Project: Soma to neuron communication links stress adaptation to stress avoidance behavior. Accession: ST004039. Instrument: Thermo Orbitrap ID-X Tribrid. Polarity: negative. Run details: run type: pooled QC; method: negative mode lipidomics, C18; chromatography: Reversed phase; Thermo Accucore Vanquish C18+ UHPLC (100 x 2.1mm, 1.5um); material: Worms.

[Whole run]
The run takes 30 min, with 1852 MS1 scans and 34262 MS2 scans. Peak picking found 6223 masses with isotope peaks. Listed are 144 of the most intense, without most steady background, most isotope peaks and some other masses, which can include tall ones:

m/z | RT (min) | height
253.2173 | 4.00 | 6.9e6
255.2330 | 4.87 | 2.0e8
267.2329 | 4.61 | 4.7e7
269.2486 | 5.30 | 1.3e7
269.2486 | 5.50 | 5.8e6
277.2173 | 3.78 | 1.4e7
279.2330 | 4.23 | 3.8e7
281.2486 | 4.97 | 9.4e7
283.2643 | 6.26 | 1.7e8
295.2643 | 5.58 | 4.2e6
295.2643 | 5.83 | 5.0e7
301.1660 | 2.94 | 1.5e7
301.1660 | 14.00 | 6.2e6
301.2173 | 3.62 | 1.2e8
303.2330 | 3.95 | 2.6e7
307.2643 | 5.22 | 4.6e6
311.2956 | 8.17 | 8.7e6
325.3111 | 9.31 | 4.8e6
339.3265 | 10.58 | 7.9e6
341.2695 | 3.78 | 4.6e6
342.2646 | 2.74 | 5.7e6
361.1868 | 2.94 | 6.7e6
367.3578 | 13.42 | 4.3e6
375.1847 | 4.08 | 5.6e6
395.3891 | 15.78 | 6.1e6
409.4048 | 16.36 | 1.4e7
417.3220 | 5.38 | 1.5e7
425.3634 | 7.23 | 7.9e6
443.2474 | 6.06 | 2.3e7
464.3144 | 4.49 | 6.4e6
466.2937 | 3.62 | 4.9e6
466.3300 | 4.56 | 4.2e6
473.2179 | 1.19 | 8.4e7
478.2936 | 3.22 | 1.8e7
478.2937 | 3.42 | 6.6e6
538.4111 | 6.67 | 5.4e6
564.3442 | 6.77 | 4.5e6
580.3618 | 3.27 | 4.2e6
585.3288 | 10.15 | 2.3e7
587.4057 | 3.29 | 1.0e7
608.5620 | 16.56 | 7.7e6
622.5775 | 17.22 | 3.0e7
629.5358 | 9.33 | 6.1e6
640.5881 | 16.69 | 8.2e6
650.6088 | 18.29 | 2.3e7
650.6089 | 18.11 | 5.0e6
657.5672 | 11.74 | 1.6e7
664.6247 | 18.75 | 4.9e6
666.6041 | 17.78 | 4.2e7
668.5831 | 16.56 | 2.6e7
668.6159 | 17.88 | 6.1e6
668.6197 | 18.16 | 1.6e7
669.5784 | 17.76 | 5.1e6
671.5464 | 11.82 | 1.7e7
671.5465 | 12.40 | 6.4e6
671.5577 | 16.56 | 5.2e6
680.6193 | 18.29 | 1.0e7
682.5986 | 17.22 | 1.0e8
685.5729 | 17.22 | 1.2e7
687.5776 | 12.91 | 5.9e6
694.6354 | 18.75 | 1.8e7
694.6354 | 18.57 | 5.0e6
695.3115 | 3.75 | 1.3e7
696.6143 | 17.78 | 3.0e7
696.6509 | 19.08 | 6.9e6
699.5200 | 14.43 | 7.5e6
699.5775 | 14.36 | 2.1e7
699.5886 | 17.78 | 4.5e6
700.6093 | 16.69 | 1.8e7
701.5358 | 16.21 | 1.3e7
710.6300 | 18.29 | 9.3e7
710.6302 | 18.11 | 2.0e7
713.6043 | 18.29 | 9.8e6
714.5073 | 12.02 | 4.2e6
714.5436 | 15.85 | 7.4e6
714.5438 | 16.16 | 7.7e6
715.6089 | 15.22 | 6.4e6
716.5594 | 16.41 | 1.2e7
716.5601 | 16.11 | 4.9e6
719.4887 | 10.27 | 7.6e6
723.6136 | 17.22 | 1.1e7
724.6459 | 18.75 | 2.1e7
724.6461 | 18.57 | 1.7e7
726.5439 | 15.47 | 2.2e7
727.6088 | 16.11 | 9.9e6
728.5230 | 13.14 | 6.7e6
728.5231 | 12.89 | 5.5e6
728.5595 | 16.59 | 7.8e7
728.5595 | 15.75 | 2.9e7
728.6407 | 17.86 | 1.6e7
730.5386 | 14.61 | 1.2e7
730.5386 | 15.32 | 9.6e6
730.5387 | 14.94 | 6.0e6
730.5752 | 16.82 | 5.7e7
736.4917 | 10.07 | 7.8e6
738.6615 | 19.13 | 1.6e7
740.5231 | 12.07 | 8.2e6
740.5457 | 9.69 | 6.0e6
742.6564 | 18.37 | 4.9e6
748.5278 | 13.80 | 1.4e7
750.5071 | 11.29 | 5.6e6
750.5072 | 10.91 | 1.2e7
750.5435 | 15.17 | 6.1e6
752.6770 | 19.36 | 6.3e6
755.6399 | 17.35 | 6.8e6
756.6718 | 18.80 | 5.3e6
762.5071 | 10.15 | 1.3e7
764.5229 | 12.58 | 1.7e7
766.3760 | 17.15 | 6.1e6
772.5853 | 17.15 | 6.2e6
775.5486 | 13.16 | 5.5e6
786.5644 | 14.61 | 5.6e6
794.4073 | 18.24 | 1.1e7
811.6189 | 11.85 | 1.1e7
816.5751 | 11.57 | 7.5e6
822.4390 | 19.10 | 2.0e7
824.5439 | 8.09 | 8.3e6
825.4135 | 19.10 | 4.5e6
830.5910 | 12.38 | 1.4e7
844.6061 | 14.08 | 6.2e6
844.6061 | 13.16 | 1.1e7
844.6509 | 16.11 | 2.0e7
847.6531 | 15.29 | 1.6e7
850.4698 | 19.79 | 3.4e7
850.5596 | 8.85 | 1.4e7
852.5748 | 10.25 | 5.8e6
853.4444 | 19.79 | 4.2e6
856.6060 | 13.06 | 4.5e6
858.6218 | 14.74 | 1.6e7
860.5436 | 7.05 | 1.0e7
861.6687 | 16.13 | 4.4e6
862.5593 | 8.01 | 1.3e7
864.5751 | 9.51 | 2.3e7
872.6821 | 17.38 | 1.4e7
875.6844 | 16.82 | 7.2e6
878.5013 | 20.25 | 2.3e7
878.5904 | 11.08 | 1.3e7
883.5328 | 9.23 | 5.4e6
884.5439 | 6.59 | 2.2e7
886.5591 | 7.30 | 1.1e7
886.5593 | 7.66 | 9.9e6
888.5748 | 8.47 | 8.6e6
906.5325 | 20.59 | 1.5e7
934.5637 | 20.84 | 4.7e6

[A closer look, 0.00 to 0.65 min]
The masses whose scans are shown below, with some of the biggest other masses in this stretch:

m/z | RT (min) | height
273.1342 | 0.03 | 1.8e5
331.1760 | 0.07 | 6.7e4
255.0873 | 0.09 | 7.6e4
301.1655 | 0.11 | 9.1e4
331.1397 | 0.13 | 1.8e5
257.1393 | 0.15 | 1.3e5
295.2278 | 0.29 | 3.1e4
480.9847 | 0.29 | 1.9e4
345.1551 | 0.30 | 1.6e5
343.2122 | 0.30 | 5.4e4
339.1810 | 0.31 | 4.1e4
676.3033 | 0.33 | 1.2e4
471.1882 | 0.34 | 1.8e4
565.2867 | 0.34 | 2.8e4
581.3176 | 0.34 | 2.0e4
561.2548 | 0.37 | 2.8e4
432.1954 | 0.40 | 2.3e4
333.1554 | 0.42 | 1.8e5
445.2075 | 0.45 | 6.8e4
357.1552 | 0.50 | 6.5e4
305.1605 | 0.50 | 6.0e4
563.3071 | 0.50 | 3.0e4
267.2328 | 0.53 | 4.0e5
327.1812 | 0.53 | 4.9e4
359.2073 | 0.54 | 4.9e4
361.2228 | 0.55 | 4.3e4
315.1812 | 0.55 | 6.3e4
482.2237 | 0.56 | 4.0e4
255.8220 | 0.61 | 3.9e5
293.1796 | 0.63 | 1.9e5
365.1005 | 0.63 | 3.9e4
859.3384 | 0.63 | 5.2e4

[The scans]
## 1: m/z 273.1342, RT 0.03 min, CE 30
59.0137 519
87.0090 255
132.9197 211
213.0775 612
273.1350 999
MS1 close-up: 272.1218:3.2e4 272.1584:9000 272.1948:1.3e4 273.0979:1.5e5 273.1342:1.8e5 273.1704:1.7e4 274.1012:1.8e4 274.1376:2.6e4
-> The ion is C13H21O6-.
Peaks: 59.0137: C2H3O2- | 87.0090: C3H3O3- (C10H18O3 lost) | 213.0775: C10H13O5- (C3H8O lost) | 273.1350: C13H21O6- (precursor)

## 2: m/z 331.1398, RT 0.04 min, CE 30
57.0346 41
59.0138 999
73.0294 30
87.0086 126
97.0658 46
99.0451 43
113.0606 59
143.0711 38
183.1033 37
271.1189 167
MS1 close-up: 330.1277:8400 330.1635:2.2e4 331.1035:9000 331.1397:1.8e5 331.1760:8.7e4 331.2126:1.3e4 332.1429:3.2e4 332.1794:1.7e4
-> The ion is C15H23O8-.
Peaks: 57.0346: C3H5O- | 59.0138: C2H3O2- | 87.0086: C3H3O3- | 97.0658: C6H9O- | 99.0451: C5H7O2- | 113.0606: C6H9O2- | 271.1189: C13H19O6- (C2H4O2 lost)

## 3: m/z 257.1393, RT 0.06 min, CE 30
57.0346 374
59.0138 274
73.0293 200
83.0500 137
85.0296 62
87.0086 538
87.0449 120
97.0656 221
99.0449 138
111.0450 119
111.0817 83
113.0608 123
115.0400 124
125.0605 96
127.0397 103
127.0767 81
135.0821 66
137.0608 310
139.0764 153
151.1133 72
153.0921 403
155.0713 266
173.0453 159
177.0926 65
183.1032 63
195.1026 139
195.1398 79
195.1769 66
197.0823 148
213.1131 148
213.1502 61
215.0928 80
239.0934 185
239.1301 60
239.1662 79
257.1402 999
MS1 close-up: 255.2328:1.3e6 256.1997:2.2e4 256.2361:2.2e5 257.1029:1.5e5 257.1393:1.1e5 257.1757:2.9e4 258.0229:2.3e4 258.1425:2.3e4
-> The ion is C13H21O5-.
Peaks: 57.0346: C3H5O- | 59.0138: C2H3O2- (C11H18O3 lost) | 73.0293: C3H5O2- (C10H16O3 lost) | 83.0500: C5H7O- (C8H14O4 lost) | 85.0296: C4H5O2- (C9H16O3 lost) | 87.0086: C3H3O3- (C10H18O2 lost) | 87.0449: C4H7O2- (C9H14O3 lost) | 97.0656: C6H9O- (C7H12O4 lost) | 99.0449: C5H7O2- (C8H14O3 lost) | 111.0450: C6H7O2- (C7H14O3 lost) | 111.0817: C7H11O- (C6H10O4 lost) | 113.0608: C6H9O2- (C7H12O3 lost) | 115.0400: C5H7O3- (C8H14O2 lost) | 125.0605: C7H9O2- (C6H12O3 lost) | 127.0397: C6H7O3- (C7H14O2 lost) | 127.0767: C7H11O2- (C6H10O3 lost) | 135.0821: C9H11O- (C4H10O4 lost) | 137.0608: C8H9O2- (C5H12O3 lost) | 139.0764: C8H11O2- (C5H10O3 lost) | 151.1133: C10H15O- (C3H6O4 lost) | 153.0921: C9H13O2- (C4H8O3 lost) | 155.0713: C8H11O3- (C5H10O2 lost) | 173.0453: C7H9O5- (C6H12 lost) | 177.0926: C11H13O2- | 183.1032: C10H15O3- (C3H6O2 lost) | 195.1026: C11H15O3- (C2H6O2 lost) | 195.1398: C12H19O2- (CH2O3 lost) | 197.0823: C10H13O4- (C3H8O lost) | 213.1131: C11H17O4- (C2H4O lost) | 213.1502: C12H21O3- (CO2 lost) | 215.0928: C10H15O5- (C3H6 lost) | 257.1402: C13H21O5- (precursor)

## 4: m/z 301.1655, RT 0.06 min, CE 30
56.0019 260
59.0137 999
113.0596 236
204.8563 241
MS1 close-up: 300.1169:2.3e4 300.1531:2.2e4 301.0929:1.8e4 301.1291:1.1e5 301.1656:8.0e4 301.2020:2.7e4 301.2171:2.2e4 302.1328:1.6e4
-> The ion is C15H25O6-.
Peaks: 59.0137: C2H3O2-

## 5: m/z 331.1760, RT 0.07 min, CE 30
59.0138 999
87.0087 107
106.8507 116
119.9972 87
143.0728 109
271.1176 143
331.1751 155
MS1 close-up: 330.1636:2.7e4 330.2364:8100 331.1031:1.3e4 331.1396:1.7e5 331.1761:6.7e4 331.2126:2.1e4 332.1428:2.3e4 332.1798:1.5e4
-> The ion is C16H27O7-.
Peaks: 59.0138: C2H3O2- | 87.0087: C3H3O3- | 331.1751: C16H27O7- (precursor)

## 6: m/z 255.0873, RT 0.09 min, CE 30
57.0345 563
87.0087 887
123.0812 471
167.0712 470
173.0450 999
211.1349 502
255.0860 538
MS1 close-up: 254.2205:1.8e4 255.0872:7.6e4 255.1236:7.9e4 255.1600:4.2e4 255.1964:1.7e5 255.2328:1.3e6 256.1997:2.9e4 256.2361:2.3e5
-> The ion is C12H15O6-.
Peaks: 57.0345: C3H5O- (C9H10O5 lost) | 87.0087: C3H3O3- (C9H12O3 lost) | 123.0812: C8H11O- (C4H4O5 lost) | 167.0712: C9H11O3- (C3H4O3 lost) | 173.0450: C7H9O5- (C5H6O lost) | 255.0860: C12H15O6- (precursor)

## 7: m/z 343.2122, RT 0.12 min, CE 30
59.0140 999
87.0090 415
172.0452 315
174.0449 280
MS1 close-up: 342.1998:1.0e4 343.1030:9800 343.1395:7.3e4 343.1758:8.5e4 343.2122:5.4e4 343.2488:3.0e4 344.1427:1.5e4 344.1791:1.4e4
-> The ion is C18H31O6-.
Peaks: 59.0140: C2H3O2- | 87.0090: C3H3O3-

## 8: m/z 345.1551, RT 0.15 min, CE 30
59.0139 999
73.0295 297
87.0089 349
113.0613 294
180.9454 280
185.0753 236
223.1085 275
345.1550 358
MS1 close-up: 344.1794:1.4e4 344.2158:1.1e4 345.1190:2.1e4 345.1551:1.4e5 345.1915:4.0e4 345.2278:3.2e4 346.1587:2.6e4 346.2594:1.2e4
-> The ion is C16H25O8-.
Peaks: 59.0139: C2H3O2- | 73.0295: C3H5O2- | 87.0089: C3H3O3- | 113.0613: C6H9O2- | 345.1550: C16H25O8- (precursor)

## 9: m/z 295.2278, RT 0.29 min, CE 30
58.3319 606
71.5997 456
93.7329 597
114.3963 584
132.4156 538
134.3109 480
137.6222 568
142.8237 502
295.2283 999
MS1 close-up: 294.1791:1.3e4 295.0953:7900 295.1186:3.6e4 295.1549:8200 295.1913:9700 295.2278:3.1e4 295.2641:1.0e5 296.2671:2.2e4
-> Ion formula probably C18H31O3-. This ion alone may not settle the call. The spectrum may be mixed.

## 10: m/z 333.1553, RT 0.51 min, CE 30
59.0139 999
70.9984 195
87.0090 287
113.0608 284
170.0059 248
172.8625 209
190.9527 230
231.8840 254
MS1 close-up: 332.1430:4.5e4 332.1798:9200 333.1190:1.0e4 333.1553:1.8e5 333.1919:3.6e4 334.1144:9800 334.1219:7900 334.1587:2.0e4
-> The ion is C15H25O8-. This scan alone may not settle the call.
Peaks: 59.0139: C2H3O2- | 87.0090: C3H3O3- | 113.0608: C6H9O2-

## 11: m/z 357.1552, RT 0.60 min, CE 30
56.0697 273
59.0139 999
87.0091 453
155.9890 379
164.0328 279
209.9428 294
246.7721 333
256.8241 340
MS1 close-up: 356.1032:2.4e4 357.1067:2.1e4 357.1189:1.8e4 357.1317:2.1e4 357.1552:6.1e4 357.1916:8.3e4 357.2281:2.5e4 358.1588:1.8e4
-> The ion is C17H25O8-. This scan alone may not settle the call. The spectrum may be mixed.
Peaks: 59.0139: C2H3O2- | 87.0091: C3H3O3-

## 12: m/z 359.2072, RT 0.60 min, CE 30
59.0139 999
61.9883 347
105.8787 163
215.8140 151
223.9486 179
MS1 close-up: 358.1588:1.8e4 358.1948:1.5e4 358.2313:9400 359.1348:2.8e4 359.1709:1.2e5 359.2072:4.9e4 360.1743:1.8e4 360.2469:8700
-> Ion formula probably C18H31O7-. The spectrum may be mixed.
Peaks: 59.0139: C2H3O2-

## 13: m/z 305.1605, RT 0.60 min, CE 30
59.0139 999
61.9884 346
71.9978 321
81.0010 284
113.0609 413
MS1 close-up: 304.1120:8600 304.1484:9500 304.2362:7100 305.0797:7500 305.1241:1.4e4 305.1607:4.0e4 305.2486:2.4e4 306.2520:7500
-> Ion formula probably C14H25O7-. This scan alone may not settle the call. The spectrum may be mixed.
Peaks: 59.0139: C2H3O2- | 113.0609: C6H9O2- (C8H16O5 lost)

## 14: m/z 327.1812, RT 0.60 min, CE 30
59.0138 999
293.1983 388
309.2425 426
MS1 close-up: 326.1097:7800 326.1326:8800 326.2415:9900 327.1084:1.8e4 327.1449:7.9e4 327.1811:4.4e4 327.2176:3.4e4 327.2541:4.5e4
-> Ion formula probably C17H27O6-. The spectrum may be mixed.
Peaks: 59.0138: C2H3O2-

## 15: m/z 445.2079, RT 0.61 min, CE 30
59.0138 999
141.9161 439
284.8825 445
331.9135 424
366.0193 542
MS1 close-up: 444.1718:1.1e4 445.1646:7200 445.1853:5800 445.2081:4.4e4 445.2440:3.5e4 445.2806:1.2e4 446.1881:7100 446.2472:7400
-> Ion formula probably C21H33O10-. This scan alone may not settle the call. Much of the strong signal is not assigned to this ion. The spectrum may be mixed.

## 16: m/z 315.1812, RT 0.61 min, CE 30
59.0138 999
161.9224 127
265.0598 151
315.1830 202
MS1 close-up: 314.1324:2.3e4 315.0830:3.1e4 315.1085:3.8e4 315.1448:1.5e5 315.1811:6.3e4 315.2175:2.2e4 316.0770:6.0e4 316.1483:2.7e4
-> Ion formula probably C16H27O6-. The spectrum may be mixed.
Peaks: 59.0138: C2H3O2- | 315.1830: C16H27O6- (precursor)

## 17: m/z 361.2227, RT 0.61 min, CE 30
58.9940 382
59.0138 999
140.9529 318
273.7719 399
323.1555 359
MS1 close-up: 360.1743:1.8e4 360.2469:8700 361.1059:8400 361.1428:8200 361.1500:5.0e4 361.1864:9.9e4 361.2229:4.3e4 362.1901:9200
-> Ion formula probably C18H33O7-. Much of the strong signal is not assigned to this ion. The spectrum may be mixed.

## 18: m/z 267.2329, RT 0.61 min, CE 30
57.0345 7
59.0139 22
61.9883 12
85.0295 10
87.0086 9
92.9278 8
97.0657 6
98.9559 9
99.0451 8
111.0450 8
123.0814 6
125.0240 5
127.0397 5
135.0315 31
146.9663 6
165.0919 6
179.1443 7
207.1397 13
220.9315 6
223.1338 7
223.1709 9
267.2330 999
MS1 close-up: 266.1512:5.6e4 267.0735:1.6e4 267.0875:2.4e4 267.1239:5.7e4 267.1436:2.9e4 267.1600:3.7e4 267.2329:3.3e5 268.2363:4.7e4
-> The ion is C17H31O2-. This scan alone may not settle the call.

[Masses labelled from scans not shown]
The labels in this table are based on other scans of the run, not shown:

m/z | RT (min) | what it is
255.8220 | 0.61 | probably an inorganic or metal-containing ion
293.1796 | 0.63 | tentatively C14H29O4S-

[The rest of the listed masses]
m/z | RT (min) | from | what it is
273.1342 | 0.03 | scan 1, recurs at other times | C13H21O6- (perhaps background, or a peak's tail)
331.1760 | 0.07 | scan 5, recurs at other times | C16H27O7- (perhaps background, or a peak's tail)
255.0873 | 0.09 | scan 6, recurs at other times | C12H15O6- (perhaps background, or a peak's tail)
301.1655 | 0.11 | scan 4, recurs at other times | C15H25O6- (perhaps background, or a peak's tail)
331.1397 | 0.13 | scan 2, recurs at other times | C15H23O8- (perhaps background, or a peak's tail)
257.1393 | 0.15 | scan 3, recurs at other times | C13H21O5- (perhaps background, or a peak's tail)
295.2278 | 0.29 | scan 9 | tentatively C18H31O3- (the spectrum may be mixed)
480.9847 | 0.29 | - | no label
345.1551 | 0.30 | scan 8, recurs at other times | C16H25O8- (perhaps background, or a peak's tail)
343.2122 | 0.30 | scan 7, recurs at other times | C18H31O6- (perhaps background, or a peak's tail)
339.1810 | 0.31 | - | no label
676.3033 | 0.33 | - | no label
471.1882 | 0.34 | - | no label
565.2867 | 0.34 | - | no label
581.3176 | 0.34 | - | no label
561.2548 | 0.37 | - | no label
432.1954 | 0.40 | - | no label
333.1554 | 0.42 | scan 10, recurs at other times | probably C15H25O8- (perhaps background, or a peak's tail)
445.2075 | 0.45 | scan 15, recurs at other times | tentatively C21H33O10- (the spectrum may be mixed) (perhaps background, or a peak's tail)
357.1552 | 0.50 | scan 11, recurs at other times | probably C17H25O8- (the spectrum may be mixed) (perhaps background, or a peak's tail)
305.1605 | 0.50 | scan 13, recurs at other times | tentatively C14H25O7- (the spectrum may be mixed) (perhaps background, or a peak's tail)
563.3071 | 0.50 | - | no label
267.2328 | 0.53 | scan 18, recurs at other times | probably C17H31O2- (perhaps background, or a peak's tail)
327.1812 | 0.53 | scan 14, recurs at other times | tentatively C17H27O6- (the spectrum may be mixed) (perhaps background, or a peak's tail)
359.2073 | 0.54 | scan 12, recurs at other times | tentatively C18H31O7- (the spectrum may be mixed) (perhaps background, or a peak's tail)
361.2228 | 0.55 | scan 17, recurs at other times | tentatively C18H33O7- (the spectrum may be mixed) (perhaps background, or a peak's tail)
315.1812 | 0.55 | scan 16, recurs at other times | tentatively C16H27O6- (the spectrum may be mixed) (perhaps background, or a peak's tail)
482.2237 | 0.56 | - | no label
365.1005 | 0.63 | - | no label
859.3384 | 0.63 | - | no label